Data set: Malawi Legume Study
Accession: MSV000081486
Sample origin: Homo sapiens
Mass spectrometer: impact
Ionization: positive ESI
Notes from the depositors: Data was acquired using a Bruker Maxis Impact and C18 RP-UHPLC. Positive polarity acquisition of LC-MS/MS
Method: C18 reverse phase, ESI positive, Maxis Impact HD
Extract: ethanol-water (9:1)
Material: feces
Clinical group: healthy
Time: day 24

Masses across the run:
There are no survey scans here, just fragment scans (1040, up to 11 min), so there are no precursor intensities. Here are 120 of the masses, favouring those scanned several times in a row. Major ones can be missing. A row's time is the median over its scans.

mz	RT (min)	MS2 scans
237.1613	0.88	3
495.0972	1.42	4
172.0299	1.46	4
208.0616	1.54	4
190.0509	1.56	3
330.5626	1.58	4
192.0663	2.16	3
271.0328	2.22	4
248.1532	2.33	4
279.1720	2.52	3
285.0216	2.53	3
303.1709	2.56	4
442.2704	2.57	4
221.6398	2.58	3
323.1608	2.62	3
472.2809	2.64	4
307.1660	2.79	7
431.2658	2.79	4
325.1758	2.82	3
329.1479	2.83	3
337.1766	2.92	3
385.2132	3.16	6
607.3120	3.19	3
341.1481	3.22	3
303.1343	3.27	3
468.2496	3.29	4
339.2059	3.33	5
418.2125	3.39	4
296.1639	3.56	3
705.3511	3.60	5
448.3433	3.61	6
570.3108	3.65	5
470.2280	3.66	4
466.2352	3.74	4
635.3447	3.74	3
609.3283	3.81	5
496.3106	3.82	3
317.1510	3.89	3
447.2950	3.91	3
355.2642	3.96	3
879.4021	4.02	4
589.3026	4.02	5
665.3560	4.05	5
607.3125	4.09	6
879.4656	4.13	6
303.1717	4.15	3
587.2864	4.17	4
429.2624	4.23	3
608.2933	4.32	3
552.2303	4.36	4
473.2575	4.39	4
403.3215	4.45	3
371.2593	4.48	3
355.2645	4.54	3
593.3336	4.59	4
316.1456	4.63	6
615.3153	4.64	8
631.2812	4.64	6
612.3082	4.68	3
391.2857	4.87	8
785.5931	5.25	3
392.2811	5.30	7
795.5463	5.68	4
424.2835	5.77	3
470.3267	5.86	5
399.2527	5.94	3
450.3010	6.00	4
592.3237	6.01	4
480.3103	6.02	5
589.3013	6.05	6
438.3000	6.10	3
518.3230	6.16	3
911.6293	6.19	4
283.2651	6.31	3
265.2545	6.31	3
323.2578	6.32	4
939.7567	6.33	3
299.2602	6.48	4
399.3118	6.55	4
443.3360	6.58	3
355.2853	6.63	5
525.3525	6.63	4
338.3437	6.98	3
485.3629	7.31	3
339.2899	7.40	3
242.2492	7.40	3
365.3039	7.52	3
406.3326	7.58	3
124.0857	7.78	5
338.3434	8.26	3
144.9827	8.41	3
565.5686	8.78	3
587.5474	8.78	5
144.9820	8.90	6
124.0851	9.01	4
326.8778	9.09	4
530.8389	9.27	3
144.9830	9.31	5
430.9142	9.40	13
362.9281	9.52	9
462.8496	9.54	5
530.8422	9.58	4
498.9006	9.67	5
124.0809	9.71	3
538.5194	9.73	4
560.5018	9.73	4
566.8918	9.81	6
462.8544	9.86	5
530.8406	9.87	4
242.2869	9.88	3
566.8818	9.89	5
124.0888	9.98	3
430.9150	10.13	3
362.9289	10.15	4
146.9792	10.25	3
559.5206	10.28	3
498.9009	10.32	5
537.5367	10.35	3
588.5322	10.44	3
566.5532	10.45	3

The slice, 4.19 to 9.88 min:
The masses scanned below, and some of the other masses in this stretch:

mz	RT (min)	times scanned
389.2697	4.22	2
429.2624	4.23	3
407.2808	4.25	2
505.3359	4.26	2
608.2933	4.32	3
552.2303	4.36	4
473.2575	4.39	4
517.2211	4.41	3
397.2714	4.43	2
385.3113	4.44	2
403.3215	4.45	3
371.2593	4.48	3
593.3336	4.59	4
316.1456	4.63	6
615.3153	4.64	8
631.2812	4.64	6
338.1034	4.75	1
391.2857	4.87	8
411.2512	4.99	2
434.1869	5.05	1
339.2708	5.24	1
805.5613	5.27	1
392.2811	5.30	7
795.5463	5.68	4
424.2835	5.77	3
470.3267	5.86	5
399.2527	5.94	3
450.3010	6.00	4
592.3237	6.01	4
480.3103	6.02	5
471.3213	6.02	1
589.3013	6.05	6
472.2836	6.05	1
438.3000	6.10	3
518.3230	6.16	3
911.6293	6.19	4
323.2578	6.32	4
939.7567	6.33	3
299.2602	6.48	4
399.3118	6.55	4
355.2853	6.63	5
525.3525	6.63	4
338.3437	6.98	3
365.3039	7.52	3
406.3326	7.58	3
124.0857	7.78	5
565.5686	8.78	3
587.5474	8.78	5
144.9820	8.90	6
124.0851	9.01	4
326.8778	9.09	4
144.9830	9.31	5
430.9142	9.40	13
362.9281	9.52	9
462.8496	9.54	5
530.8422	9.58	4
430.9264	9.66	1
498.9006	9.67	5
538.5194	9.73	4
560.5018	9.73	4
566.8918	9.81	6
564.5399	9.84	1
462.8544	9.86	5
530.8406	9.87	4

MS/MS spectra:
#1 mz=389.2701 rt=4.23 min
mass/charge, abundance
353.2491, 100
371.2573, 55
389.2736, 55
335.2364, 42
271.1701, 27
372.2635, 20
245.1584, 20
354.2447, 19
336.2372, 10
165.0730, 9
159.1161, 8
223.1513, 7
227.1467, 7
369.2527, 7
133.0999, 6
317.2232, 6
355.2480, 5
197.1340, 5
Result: Precursor loses H2O to 371.2573, 2 H2O to 353.2491, 3 H2O to 335.2364. Tentative formulas, best first: C24H37O4+, score 0.91. If C24H37O4+: assigned product ions: 371.2573 C24H35O3+, 353.2491 C24H33O2+, 335.2364 C24H31O+, 271.1701 C18H23O2+, 197.1340 C15H17+, 159.1161 C12H15+, 133.0999 C10H13+. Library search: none.

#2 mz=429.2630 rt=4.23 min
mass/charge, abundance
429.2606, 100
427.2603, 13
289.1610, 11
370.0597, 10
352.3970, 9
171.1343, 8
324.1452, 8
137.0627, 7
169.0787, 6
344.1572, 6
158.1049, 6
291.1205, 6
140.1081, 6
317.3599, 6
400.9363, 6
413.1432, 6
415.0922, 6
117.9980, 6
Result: Tentative composition C24H38NaO5+. A better scan would help confirm this.

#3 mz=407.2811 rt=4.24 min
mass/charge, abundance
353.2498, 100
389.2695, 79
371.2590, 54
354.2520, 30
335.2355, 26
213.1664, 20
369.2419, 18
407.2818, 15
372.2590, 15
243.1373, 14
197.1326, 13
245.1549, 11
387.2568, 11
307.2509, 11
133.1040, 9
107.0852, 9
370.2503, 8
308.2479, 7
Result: Tentatively 3-alpha-7-beta-12-keto, CC(CCC(=O)O)C1CCC2C3C(O)CC4CC(O)CCC4(C)C3CC(=O)C12C (C24H38O5, [M+H]+). Class: Steroids and steroid derivatives.
Chance of each structure for C24H38O5 [M+H]+: 3-alpha-7-beta-12-keto, CC(CCC(=O)O)C1CCC2C3C(O)CC4CC(O)CCC4(C)C3CC(=O)C12C (0.56); 3alpha,12beta-Dihydroxy-11-oxo-5beta-cholan-24-oic Acid, CC(CCC(=O)O)C1CCC2C3CCC4CC(O)CCC4(C)C3C(=O)C(O)C12C (0.05); CC(CCC(=O)O)C1CC(=O)C2C3CCC4CC(O)CCC4(C)C3CC(O)C12C (0.04); other (0.35)
Assigned peaks: 107.0852: C8H11+; 197.1326: C15H17+; 245.1549: C16H21O2+; 335.2355: C24H31O+; 353.2498: C24H33O2+ (3 H2O lost); 371.2590: C24H35O3+ (2 H2O lost); 389.2695: C24H37O4+ (H2O lost); 407.2818: C24H39O5+ precursor

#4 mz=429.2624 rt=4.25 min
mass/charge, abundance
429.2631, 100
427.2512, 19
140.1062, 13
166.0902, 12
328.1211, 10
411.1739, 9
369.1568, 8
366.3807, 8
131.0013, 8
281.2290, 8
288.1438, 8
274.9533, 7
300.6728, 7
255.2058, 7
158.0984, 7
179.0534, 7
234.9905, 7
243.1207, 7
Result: Elutes with scan 3, and the two masses fit one molecule, C24H38O5, as [M+H]+ there and [M+Na]+ here. That would make the ion C24H38NaO5+.

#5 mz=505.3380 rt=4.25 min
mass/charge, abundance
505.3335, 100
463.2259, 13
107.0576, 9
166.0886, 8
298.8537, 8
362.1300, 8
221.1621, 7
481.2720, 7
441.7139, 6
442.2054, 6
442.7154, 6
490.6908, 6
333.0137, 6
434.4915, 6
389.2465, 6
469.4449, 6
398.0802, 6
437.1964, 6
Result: Tentative composition C24H50NaO9+. This ion alone may not settle the call.

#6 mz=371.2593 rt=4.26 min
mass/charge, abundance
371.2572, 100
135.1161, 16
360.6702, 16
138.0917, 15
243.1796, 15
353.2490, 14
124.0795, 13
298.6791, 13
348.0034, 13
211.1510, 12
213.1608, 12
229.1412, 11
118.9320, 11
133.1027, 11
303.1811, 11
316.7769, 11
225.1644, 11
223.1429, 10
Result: Tentative composition C24H35O3+. Possibly formed in the source. Much of the strong signal is not assigned to this ion.

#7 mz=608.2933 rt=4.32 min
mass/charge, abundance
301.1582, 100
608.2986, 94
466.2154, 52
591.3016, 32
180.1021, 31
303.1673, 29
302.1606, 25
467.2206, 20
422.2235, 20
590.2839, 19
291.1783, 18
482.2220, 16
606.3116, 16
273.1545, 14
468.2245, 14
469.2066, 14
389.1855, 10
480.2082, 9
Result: [M+Na]+ of C31H43N3O8, probably terdecamycin, CC(=O)C(=O)NC1C=C(C)C=CC(OC(=O)N2CCN(C)CC2)CC=C(C)C=CC(O)CC2OC(=O)C1(C)C(=O)C2C.
Chance of each structure for C31H43N3O8 [M+Na]+: terdecamycin, CC(=O)C(=O)NC1C=C(C)C=CC(OC(=O)N2CCN(C)CC2)CC=C(C)C=CC(O)CC2OC(=O)C1(C)C(=O)C2C (0.71); other (0.29)
Assigned peaks: 180.1021: C10H14NO2+; 303.1673: C15H24N2NaO3+; 480.2082: C24H31N3NaO6+; 590.2839: C31H41N3NaO7+ (H2O lost); 608.2986: C31H43N3NaO8+ precursor

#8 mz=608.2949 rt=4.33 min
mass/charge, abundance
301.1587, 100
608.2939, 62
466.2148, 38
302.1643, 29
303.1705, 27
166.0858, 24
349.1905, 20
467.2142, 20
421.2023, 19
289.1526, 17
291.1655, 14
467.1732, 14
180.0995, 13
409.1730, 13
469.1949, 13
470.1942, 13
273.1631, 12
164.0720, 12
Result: Tentative composition C32H39N7NaO4+.
Assigned peaks: 164.0720: C9H10NO2+; 166.0858: C9H12NO2+; 467.2142: C25H28N6NaO2+; 608.2939: C32H39N7NaO4+ precursor

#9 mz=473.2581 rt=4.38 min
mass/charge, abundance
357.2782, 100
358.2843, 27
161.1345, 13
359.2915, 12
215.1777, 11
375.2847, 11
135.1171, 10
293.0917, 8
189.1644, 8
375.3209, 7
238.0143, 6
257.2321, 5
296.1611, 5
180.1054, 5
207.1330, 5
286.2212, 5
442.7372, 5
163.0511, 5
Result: Likely formula C24H40O7S ([M+H]+, ion C24H41O7S+). Much of the strong signal is not assigned to this ion.

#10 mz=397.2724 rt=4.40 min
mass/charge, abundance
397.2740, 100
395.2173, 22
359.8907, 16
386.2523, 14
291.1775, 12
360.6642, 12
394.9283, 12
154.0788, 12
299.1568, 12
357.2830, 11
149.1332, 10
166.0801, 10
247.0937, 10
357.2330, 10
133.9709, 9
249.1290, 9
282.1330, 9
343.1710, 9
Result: The ion is C24H38NaO3+. This ion alone may not settle the call.

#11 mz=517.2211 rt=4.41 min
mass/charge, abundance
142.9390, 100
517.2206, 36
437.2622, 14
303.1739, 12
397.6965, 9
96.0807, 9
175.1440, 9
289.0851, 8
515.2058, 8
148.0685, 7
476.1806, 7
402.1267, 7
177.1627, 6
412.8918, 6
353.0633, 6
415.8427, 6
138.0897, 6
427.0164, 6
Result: Appears at about the same time as scan 9, and the two masses fit one molecule, C24H40O7S, as [M+H]+ there and [M+2Na-H]+ here. From this scan alone: Precursor loses SO3 to 437.2622. Fragments with one fitting formula: 96.0807 C6H10N+. Formula: undetermined. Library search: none.

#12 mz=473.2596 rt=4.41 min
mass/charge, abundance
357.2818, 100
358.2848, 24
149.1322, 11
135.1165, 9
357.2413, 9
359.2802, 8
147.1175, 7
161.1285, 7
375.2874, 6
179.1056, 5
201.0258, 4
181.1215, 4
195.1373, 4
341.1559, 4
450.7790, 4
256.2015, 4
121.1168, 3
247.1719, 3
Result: [M+H]+ of C24H40O7S; probably Ursodeoxycholic acid 3-sulfate, CC(CCC(=O)O)C1CCC2C3C(O)CC4CC(OS(=O)(=O)O)CCC4(C)C3CCC12C or a near isomer. Class: Steroids and steroid derivatives.
Chance of each structure for C24H40O7S [M+H]+: Ursodeoxycholic acid 3-sulfate, CC(CCC(=O)O)C1CCC2C3C(O)CC4CC(OS(=O)(=O)O)CCC4(C)C3CCC12C (0.17); Chenodeoxycholic acid sulfate, CC(CCC(=O)O)C1CCC2C3C(OS(=O)(=O)O)CC4CC(O)CCC4(C)C3CCC12C (0.08); deoxycholic acid 12-sulfate, CC(CCC(=O)O)C1CCC2C3CCC4CC(O)CCC4(C)C3CC(OS(=O)(=O)O)C12C (0.04); other (0.71)
Assigned peaks: 135.1165: C10H15+; 147.1175: C11H15+; 149.1322: C11H17+; 179.1056: C11H15O2+; 181.1215: C11H17O2+; 195.1373: C12H19O2+; 357.2413: C23H33O3+; 357.2818: C21H41O2S+; 359.2802: C20H39O5+; 375.2874: C24H39O3+ (H2O4S lost)

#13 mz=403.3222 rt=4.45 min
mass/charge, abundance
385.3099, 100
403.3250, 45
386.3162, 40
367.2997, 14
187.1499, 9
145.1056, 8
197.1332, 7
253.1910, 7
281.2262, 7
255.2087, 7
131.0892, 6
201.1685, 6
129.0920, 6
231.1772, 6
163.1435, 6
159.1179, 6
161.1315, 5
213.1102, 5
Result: The ion is C26H43O3+. A better scan would help confirm this.
Assigned peaks: 129.0920: C7H13O2+; 159.1179: C12H15+; 161.1315: C12H17+; 197.1332: C15H17+; 367.2997: C26H39O+ (2 H2O lost); 385.3099: C26H41O2+ (H2O lost); 403.3250: C26H43O3+ precursor

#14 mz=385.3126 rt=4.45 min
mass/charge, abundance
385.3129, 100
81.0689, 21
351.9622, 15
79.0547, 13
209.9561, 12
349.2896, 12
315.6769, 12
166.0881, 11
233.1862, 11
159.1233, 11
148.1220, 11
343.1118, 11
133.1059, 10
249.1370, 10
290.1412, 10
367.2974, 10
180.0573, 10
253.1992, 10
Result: Tentative composition C26H41O2+. A better scan would help confirm this.

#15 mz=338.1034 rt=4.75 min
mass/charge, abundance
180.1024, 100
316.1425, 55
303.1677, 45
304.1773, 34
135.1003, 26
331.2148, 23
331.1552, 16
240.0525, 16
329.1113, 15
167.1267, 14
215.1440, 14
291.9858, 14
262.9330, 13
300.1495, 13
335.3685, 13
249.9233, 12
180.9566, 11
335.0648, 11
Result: Formula: undetermined. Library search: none.

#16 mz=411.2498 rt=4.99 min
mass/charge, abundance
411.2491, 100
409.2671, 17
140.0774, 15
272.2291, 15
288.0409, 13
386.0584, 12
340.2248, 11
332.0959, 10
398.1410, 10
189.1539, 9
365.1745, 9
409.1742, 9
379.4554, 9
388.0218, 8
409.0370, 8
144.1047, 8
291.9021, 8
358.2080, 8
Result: The ion is C24H36NaO4+. This ion alone may not settle the call.

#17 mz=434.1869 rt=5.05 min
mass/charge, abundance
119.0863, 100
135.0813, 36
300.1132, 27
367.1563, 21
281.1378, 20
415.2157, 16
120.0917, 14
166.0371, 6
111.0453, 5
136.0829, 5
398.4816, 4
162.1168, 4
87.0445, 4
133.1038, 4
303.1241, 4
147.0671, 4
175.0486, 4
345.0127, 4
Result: Fragments with one fitting formula: 135.0813 C9H11O+, 119.0863 C9H11+. Formula: undetermined. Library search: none.

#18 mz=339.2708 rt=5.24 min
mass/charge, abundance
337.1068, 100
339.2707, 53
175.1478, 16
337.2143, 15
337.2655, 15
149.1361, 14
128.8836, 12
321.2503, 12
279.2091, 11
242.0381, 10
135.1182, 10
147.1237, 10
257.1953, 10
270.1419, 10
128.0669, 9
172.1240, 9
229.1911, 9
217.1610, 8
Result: Tentative composition C24H35O+. A better scan would help confirm this. Much of the strong signal is not assigned to this ion.

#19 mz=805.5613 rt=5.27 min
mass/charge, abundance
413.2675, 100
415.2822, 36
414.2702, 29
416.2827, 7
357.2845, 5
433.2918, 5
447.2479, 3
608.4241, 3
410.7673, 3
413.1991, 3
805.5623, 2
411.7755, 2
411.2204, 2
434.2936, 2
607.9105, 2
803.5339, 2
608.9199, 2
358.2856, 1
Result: Likely formula C48H78O8 ([M+Na]+, ion C48H78NaO8+). Class: Steroids and steroid derivatives. This ion alone may not settle the call.

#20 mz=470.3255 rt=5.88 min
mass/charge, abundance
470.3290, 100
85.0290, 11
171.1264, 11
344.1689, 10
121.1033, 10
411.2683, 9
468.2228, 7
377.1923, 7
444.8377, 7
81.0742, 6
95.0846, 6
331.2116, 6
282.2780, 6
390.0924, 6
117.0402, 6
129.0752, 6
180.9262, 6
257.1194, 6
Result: Tentative composition C29H44NO4+. A better scan would help confirm this.

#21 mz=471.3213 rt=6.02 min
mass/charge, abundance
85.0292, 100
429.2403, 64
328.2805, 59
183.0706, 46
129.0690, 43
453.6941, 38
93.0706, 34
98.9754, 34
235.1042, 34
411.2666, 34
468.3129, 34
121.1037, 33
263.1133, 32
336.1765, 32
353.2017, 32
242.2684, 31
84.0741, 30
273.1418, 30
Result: Fragments with one fitting formula: 93.0706 C7H9+, 85.0292 C4H5O2+. Formula: undetermined. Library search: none.

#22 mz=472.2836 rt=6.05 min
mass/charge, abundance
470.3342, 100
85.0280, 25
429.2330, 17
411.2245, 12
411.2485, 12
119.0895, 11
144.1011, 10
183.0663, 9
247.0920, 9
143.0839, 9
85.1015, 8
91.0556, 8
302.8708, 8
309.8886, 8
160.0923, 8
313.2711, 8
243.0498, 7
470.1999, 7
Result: Tentative composition C22H44NNaO6P+. This ion alone may not settle the call.

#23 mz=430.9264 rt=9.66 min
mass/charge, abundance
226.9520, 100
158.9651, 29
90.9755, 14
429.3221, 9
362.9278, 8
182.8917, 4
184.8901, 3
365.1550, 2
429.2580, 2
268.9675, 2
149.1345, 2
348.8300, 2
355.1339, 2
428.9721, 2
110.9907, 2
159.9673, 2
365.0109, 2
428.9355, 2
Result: Reads as inorganic or metal-containing ion.

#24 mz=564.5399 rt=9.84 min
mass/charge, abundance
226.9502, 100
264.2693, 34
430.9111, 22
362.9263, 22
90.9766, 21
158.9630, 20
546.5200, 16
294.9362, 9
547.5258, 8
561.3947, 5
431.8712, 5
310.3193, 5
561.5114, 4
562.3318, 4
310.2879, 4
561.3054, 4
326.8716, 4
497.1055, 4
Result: The ion is C36H70NO3+. A better scan would help confirm this. Much of the strong signal is not assigned to this ion.

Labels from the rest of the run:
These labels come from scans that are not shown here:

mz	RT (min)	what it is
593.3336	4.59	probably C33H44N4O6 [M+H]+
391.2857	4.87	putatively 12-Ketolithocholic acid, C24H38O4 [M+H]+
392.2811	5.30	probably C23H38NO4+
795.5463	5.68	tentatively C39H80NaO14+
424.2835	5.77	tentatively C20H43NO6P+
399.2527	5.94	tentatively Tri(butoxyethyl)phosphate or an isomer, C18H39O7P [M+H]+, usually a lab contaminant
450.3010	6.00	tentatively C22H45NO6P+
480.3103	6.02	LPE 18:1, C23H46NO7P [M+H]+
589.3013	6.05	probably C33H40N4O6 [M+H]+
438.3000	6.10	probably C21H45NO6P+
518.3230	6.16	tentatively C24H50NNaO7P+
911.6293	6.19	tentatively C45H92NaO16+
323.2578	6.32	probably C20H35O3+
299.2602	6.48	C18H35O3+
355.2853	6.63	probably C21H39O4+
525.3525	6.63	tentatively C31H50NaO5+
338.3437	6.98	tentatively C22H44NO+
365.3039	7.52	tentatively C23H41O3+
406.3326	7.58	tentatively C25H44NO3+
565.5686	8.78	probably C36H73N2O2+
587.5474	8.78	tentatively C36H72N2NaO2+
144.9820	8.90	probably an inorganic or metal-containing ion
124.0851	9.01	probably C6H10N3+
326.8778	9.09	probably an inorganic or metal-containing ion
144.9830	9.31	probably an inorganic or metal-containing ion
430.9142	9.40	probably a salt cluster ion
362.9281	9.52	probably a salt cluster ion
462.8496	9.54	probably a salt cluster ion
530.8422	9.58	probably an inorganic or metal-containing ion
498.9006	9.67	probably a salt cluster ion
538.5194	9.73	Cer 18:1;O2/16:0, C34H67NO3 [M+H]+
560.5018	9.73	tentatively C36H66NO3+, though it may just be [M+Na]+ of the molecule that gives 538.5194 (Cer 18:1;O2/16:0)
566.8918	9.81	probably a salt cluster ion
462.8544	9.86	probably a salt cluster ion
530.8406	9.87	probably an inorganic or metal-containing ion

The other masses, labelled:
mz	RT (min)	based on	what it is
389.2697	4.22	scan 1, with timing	probably [M+H-H2O]+ of the molecule that gives 407.2808 (tentatively 3-alpha-7-beta-12-keto)
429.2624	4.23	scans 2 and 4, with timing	probably [M+Na]+ of the molecule that gives 407.2808 (tentatively 3-alpha-7-beta-12-keto)
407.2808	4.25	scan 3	tentatively 3-alpha-7-beta-12-keto, C24H38O5 [M+H]+
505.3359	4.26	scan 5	tentatively C24H50NaO9+
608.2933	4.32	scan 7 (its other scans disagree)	likely terdecamycin, C31H43N3O8 [M+Na]+
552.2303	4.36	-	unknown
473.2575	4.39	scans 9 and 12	likely Ursodeoxycholic acid 3-sulfate or an isomer, C24H40O7S [M+H]+
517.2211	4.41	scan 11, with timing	probably [M+2Na-H]+ of the molecule that gives 473.2575 (likely Ursodeoxycholic acid 3-sulfate or an isomer)
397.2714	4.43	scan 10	probably C24H38NaO3+
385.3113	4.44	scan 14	tentatively C26H41O2+
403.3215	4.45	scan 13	probably C26H43O3+
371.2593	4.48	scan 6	tentatively C24H35O3+ (the spectrum may be mixed)
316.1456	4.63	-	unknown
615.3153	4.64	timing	probably [M+Na]+ of the molecule that gives 593.3336 (C33H44N4O6)
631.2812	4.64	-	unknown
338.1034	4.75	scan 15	unknown
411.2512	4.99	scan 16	probably C24H36NaO4+
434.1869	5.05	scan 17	unknown
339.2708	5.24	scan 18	tentatively C24H35O+ (the spectrum may be mixed)
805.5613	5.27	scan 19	probably C48H78O8 [M+Na]+
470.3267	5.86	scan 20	tentatively C29H44NO4+
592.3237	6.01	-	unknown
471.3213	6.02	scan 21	unknown
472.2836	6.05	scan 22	tentatively C22H44NNaO6P+
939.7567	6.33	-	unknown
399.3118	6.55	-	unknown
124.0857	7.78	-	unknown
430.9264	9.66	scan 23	probably an inorganic or metal-containing ion
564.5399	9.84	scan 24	probably C36H70NO3+ (the spectrum may be mixed)

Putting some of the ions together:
- At 4.25 min, 3 masses probably come from one molecule, tentatively 3-alpha-7-beta-12-keto (C24H38O5): 407.2808 [M+H]+, 429.2624 [M+Na]+ and 389.2697 [M+H-H2O]+.
- At 4.39 min, 2 masses probably come from one molecule, likely Ursodeoxycholic acid 3-sulfate or an isomer (C24H40O7S): 473.2575 [M+H]+ and 517.2211 [M+2Na-H]+.
- At 4.59 min, 2 masses probably come from one molecule, C33H44N4O6: 593.3336 [M+H]+ and 615.3153 [M+Na]+.